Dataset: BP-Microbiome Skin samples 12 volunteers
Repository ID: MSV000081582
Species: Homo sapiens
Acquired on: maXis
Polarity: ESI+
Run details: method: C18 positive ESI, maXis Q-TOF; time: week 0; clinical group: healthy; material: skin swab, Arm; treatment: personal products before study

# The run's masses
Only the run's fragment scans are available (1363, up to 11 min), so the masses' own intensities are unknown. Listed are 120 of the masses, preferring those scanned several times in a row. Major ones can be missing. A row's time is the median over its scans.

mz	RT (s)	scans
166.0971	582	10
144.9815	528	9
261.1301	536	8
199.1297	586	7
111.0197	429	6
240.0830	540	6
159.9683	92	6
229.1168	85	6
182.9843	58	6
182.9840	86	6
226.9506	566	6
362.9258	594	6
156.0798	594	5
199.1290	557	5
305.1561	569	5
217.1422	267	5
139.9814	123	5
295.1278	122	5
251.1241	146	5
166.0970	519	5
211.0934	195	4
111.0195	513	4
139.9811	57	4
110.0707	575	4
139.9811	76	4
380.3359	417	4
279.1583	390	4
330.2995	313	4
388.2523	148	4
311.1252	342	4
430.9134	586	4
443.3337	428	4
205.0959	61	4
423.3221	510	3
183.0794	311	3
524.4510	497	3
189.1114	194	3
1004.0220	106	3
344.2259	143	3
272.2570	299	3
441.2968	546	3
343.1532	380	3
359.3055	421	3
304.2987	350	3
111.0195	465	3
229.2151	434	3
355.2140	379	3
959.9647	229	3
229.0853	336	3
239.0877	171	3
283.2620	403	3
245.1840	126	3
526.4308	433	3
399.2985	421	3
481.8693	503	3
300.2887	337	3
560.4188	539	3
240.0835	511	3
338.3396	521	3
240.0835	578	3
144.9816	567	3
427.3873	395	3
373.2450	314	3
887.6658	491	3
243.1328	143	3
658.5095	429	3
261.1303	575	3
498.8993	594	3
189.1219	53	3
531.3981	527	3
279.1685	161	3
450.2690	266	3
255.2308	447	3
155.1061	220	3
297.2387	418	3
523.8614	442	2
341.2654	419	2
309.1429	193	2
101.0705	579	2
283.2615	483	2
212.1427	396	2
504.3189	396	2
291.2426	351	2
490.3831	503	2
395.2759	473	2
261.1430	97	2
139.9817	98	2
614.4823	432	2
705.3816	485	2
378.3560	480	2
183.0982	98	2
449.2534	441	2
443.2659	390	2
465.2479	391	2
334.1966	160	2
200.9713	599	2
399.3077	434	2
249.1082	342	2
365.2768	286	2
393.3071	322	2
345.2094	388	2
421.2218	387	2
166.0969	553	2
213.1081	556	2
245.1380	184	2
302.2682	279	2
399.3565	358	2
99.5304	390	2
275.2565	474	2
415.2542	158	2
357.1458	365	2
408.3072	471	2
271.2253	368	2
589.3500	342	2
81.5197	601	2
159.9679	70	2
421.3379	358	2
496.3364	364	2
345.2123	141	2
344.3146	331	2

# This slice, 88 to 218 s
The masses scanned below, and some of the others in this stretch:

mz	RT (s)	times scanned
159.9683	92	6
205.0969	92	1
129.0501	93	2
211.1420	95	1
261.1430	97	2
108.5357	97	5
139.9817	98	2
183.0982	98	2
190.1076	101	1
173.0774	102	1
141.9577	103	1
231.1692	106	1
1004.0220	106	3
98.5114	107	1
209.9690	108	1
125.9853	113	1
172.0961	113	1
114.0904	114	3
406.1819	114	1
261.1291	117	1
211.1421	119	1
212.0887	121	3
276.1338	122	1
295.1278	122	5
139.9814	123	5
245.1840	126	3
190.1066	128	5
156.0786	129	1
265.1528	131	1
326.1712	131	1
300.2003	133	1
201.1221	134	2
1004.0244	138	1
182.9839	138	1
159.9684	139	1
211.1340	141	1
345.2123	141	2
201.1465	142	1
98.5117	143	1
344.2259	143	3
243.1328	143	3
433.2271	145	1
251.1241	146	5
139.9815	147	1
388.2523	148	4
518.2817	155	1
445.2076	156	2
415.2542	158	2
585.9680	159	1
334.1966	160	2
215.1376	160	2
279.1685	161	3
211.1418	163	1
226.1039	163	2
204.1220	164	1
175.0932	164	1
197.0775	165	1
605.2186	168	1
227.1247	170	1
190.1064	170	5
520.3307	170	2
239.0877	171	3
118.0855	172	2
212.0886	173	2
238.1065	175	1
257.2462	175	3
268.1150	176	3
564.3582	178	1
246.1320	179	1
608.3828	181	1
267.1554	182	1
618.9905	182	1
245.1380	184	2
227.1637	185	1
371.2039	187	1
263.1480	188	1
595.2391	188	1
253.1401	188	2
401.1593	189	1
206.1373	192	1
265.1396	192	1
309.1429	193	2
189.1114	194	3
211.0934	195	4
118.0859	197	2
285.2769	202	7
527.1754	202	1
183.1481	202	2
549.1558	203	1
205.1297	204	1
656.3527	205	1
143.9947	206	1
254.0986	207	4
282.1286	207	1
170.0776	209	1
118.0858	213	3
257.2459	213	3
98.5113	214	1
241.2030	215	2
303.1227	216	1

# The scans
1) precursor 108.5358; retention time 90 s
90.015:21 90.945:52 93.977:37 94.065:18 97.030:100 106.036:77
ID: Reads as inorganic or metal-containing ion. This scan alone may not settle the call.

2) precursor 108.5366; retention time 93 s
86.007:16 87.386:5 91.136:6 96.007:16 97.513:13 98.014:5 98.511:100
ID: Reads as inorganic or metal-containing ion. This scan alone may not settle the call.

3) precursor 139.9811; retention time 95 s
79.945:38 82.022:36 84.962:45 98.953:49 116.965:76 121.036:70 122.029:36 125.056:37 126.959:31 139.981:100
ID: Reads as inorganic or metal-containing ion. This scan alone may not settle the call.

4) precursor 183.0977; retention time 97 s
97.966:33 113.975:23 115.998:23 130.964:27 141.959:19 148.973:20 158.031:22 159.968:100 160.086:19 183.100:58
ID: Reads as inorganic or metal-containing ion. This scan alone may not settle the call.

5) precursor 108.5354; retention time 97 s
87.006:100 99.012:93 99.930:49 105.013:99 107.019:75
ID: Reads as inorganic or metal-containing ion. This scan alone may not settle the call.

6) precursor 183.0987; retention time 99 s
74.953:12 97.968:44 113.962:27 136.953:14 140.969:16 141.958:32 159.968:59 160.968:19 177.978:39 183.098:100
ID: Reads as inorganic or metal-containing ion.

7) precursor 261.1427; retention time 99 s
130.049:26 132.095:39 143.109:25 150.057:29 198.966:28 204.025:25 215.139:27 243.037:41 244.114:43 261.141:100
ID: Neutral losses: NH3 to 244.114. Formula: undetermined. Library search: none.

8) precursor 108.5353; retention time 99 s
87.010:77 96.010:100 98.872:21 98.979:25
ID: Reads as inorganic or metal-containing ion. This scan alone may not settle the call.

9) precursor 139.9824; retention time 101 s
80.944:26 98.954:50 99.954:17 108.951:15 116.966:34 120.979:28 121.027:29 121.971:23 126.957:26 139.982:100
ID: Reads as inorganic or metal-containing ion. This scan alone may not settle the call.

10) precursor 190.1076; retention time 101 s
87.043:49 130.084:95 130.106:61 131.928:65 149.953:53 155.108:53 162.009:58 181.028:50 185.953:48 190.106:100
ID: Ion formula probably C8H16NO4+. Another ion of the same compound would help confirm this. Much of the strong signal is not assigned to this ion.

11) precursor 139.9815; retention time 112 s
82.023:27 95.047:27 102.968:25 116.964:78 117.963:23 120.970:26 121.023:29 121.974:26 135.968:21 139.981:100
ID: Reads as inorganic or metal-containing ion. This scan alone may not settle the call.

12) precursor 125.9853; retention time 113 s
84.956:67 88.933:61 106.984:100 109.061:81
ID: Reads as inorganic or metal-containing ion. This scan alone may not settle the call.

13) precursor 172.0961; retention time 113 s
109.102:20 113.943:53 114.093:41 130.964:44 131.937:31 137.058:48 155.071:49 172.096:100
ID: Ion formula probably C8H14NO3+. This scan alone may not settle the call.

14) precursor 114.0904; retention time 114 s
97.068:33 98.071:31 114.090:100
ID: The ion is C6H12NO+. This scan alone may not settle the call.

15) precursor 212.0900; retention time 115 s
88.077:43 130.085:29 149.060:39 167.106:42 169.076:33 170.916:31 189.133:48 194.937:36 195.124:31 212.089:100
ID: Ion formula probably C8H15NNaO4+. Another ion of the same compound would help confirm this. Much of the strong signal is not assigned to this ion.

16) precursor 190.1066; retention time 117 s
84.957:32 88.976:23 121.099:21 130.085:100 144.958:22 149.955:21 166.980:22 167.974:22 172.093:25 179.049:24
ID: Ion formula probably C8H16NO4+. This scan alone may not settle the call. Much of the strong signal is not assigned to this ion.

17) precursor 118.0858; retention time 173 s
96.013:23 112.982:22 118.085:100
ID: Ion formula probably C5H12NO2+. This scan alone may not settle the call.

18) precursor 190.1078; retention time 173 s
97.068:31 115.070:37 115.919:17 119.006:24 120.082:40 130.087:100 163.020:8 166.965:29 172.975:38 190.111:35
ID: Ion formula probably C8H16NO4+.

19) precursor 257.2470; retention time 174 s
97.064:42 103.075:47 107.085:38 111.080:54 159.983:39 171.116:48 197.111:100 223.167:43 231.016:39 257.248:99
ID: Ion formula probably C16H33O2+. This scan alone may not settle the call.

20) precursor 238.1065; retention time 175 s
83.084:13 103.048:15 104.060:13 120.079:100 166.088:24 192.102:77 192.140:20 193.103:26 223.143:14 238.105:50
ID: Likely formula C12H15NO4 ([M+H]+, ion C12H16NO4+). Class: Carboxylic acids and derivatives.
Annotated peaks:
m/z 238.105 C12H16NO4+ precursor
m/z 192.102 C11H14NO2+ (loss of CH2O2)
m/z 83.084 C6H11+
Chance of each structure for C12H15NO4 [M+H]+:
N-lactoyl-phenylalanine, CC(O)C(=O)NC(Cc1ccccc1)C(=O)O 0.43
3-hydroxypropionyl phenylalanine, O=C(CCO)NC(Cc1ccccc1)C(=O)O 0.04
2-[(2-methoxyacetyl)amino]-3-phenylpropanoic acid, COCC(=O)NC(Cc1ccccc1)C(=O)O 0.04
other 0.49

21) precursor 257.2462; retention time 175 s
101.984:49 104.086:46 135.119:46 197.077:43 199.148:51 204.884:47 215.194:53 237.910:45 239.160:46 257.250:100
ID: Ion formula probably C16H33O2+. This scan alone may not settle the call. Much of the strong signal is not assigned to this ion.

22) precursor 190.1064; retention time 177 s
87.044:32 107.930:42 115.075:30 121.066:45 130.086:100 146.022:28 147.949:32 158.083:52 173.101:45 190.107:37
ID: Neutral losses: C2H4O2 to 130.086, C2H5NO2 to 115.075. Fragments with one fitting formula: 87.044 C4H7O2+. Formula: undetermined. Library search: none.

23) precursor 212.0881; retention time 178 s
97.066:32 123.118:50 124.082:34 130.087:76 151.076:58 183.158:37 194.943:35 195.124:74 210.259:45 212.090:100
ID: Formula: undetermined. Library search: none.

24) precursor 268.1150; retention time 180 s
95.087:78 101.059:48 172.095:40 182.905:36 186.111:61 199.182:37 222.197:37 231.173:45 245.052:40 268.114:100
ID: Fragments with one fitting formula: 95.087 C7H11+. Formula: undetermined. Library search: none.

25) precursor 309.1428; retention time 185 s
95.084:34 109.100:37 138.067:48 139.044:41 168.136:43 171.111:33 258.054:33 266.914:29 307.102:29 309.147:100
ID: Ion formula probably C15H21N2O5+. This scan alone may not settle the call.

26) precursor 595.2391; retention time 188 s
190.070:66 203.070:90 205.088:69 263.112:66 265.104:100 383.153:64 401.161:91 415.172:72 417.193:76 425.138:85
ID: Level 4: C33H33F3N2O5 | [M+H]+.
Annotated peaks:
m/z 190.070 C7H12NO5+

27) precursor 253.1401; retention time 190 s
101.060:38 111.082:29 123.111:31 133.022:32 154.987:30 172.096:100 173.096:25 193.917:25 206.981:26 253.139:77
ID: Fragments with one fitting formula: 111.082 C7H11O+. Formula: undetermined. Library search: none.

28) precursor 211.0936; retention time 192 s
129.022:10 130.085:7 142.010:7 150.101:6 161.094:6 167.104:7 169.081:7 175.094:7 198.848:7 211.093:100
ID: The ion is C9H16NaO4+. Another ion of the same compound would help confirm this.

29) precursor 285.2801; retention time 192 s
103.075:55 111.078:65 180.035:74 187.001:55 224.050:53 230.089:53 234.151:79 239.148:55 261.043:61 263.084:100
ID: Ion formula probably C18H37O2+. This scan alone may not settle the call. Much of the strong signal is not assigned to this ion.

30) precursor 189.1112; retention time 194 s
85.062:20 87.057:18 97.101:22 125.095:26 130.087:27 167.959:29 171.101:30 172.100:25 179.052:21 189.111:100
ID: Likely formula C9H16O4 ([M+H]+, ion C9H17O4+). Much of the strong signal is not assigned to this ion.

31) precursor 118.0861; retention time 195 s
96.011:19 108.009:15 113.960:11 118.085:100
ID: Ion formula probably C5H12NO2+.

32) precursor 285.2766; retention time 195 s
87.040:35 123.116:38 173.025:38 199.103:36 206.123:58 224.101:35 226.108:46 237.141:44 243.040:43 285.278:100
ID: Ion formula probably C18H37O2+. This scan alone may not settle the call. Much of the strong signal is not assigned to this ion.

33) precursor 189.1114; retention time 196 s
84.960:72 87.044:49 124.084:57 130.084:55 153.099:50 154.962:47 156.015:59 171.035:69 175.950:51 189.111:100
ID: The ion is C9H17O4+. This scan alone may not settle the call. Much of the strong signal is not assigned to this ion.

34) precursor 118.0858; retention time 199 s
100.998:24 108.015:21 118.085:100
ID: Ion formula probably C5H12NO2+. This scan alone may not settle the call.

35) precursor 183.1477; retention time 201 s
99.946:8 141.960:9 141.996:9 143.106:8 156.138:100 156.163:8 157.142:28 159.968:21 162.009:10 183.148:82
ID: Likely formula C10H18N2O ([M+H]+, ion C10H19N2O+). This scan alone may not settle the call.
Annotated peaks:
m/z 183.148 C10H19N2O+ precursor
m/z 156.138 C9H18NO+ (loss of HCN)

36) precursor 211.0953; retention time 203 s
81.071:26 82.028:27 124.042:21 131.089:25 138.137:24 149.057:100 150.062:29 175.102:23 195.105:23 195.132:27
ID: Elutes with scan 30, and together they fit one molecule, C9H16O4, as [M+H]+ there and [M+Na]+ here. Without that clue: The ion is C11H15O4+. This scan alone may not settle the call. Much of the strong signal is not assigned to this ion.

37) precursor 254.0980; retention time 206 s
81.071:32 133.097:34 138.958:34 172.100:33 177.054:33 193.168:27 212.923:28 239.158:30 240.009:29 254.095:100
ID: Fragments with one fitting formula: 81.071 C6H9+. Formula: undetermined. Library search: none.

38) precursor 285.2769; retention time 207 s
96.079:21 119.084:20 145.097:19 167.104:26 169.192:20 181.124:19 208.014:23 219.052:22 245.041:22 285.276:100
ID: Ion formula probably C18H37O2+. This scan alone may not settle the call. Much of the strong signal is not assigned to this ion.

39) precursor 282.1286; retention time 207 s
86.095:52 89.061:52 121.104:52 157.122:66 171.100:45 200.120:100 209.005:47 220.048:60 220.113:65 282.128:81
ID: Fragments with one fitting formula: 89.061 C4H9O2+, 86.095 C5H12N+. Often a marker: 89.061 (polyethylene glycol unit), 86.095 (leucine or isoleucine immonium); isomers are possible. Formula: undetermined. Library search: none.

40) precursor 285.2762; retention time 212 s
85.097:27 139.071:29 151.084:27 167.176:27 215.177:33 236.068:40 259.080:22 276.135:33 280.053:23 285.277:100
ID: Ion formula probably C18H37O2+. This scan alone may not settle the call. Much of the strong signal is not assigned to this ion.

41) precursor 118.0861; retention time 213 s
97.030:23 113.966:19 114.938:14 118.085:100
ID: Ion formula probably C5H12NO2+.

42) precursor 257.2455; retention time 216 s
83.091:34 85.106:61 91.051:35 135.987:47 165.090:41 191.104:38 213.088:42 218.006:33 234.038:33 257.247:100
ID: Ion formula probably C16H33O2+. This scan alone may not settle the call. Much of the strong signal is not assigned to this ion.

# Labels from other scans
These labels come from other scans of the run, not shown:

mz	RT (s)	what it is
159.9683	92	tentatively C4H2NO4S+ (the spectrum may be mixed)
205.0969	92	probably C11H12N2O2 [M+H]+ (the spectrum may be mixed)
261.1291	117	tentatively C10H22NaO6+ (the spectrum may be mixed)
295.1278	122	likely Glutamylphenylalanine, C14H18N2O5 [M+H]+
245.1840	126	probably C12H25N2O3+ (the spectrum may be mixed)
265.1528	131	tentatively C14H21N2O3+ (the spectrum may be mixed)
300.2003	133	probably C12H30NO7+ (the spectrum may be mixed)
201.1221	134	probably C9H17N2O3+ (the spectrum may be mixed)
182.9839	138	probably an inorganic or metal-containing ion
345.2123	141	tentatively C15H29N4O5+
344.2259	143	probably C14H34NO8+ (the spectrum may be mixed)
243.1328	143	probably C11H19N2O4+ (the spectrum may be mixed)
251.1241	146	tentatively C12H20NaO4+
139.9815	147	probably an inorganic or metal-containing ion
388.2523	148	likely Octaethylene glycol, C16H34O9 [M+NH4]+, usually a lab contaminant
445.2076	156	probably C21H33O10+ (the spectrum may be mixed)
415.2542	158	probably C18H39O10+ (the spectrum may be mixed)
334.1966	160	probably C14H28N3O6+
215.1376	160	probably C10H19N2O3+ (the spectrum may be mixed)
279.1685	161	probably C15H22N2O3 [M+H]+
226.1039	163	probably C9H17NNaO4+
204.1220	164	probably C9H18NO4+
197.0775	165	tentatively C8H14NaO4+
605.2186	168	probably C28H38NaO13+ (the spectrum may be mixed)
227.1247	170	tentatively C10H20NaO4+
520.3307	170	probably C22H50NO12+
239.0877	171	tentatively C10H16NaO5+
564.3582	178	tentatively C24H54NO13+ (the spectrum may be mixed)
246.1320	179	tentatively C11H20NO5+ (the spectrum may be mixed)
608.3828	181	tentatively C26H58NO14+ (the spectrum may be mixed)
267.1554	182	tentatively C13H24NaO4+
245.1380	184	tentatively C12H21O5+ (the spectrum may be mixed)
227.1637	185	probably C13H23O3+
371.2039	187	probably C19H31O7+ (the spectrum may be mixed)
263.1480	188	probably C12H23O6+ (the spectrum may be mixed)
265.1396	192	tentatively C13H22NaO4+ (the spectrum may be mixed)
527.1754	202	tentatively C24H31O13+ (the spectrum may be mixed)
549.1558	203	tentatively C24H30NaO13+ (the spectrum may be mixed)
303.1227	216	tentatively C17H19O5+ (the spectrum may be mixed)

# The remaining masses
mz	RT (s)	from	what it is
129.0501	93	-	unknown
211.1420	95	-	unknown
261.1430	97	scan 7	unknown
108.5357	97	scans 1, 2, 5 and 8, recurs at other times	probably an inorganic or metal-containing ion (perhaps background, or a peak's tail)
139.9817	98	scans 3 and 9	probably an inorganic or metal-containing ion
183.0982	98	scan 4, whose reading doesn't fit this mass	unknown
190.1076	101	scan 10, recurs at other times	tentatively C8H16NO4+ (the spectrum may be mixed) (perhaps background, or a peak's tail)
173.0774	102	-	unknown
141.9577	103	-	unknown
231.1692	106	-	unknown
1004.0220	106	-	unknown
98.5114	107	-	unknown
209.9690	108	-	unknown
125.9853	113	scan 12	probably an inorganic or metal-containing ion
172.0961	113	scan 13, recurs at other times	tentatively C8H14NO3+ (perhaps background, or a peak's tail)
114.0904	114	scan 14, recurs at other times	probably C6H12NO+ (perhaps background, or a peak's tail)
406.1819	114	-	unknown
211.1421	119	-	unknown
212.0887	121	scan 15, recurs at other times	tentatively C8H15NNaO4+ (the spectrum may be mixed) (perhaps background, or a peak's tail)
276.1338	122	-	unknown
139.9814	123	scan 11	probably an inorganic or metal-containing ion
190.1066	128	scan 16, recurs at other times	tentatively C8H16NO4+ (the spectrum may be mixed) (perhaps background, or a peak's tail)
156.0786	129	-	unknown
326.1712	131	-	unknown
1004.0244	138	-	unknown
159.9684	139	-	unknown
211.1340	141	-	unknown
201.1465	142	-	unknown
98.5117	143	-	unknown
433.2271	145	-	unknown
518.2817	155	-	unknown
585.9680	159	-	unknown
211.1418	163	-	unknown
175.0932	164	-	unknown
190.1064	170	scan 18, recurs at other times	tentatively C8H16NO4+ (perhaps background, or a peak's tail)
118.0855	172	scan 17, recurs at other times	tentatively C5H12NO2+ (perhaps background, or a peak's tail)
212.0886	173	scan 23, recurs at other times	unknown (perhaps background, or a peak's tail)
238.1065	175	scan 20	probably C12H15NO4 [M+H]+
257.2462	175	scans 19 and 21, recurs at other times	tentatively C16H33O2+ (perhaps background, or a peak's tail)
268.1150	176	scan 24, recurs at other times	unknown (perhaps background, or a peak's tail)
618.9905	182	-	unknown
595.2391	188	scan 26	probably C33H33F3N2O5 [M+H]+
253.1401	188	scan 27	unknown
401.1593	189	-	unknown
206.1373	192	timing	probably [M+NH4]+ of the molecule that gives 189.1114 (C9H16O4)
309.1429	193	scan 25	tentatively C15H21N2O5+
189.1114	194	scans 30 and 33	probably C9H16O4 [M+H]+ (the spectrum may be mixed)
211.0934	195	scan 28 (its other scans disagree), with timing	probably [M+Na]+ of the molecule that gives 189.1114 (C9H16O4)
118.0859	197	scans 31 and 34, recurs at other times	tentatively C5H12NO2+ (perhaps background, or a peak's tail)
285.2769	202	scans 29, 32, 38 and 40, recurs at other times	tentatively C18H37O2+ (the spectrum may be mixed) (perhaps background, or a peak's tail)
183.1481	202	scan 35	probably C10H18N2O [M+H]+
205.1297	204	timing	probably [M+Na]+ of the molecule that gives 183.1481 (C10H18N2O)
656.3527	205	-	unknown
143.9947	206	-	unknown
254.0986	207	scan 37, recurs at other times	unknown (perhaps background, or a peak's tail)
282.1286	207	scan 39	unknown
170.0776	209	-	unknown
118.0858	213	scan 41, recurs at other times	tentatively C5H12NO2+ (perhaps background, or a peak's tail)
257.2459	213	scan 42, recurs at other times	tentatively C16H33O2+ (the spectrum may be mixed) (perhaps background, or a peak's tail)
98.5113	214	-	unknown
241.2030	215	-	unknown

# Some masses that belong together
- At 194 s, 3 masses probably come from one molecule, C9H16O4: 189.1114 [M+H]+, 211.0934 [M+Na]+ and 206.1373 [M+NH4]+.
- At 202 s, 2 masses probably come from one molecule, C10H18N2O: 183.1481 [M+H]+ and 205.1297 [M+Na]+.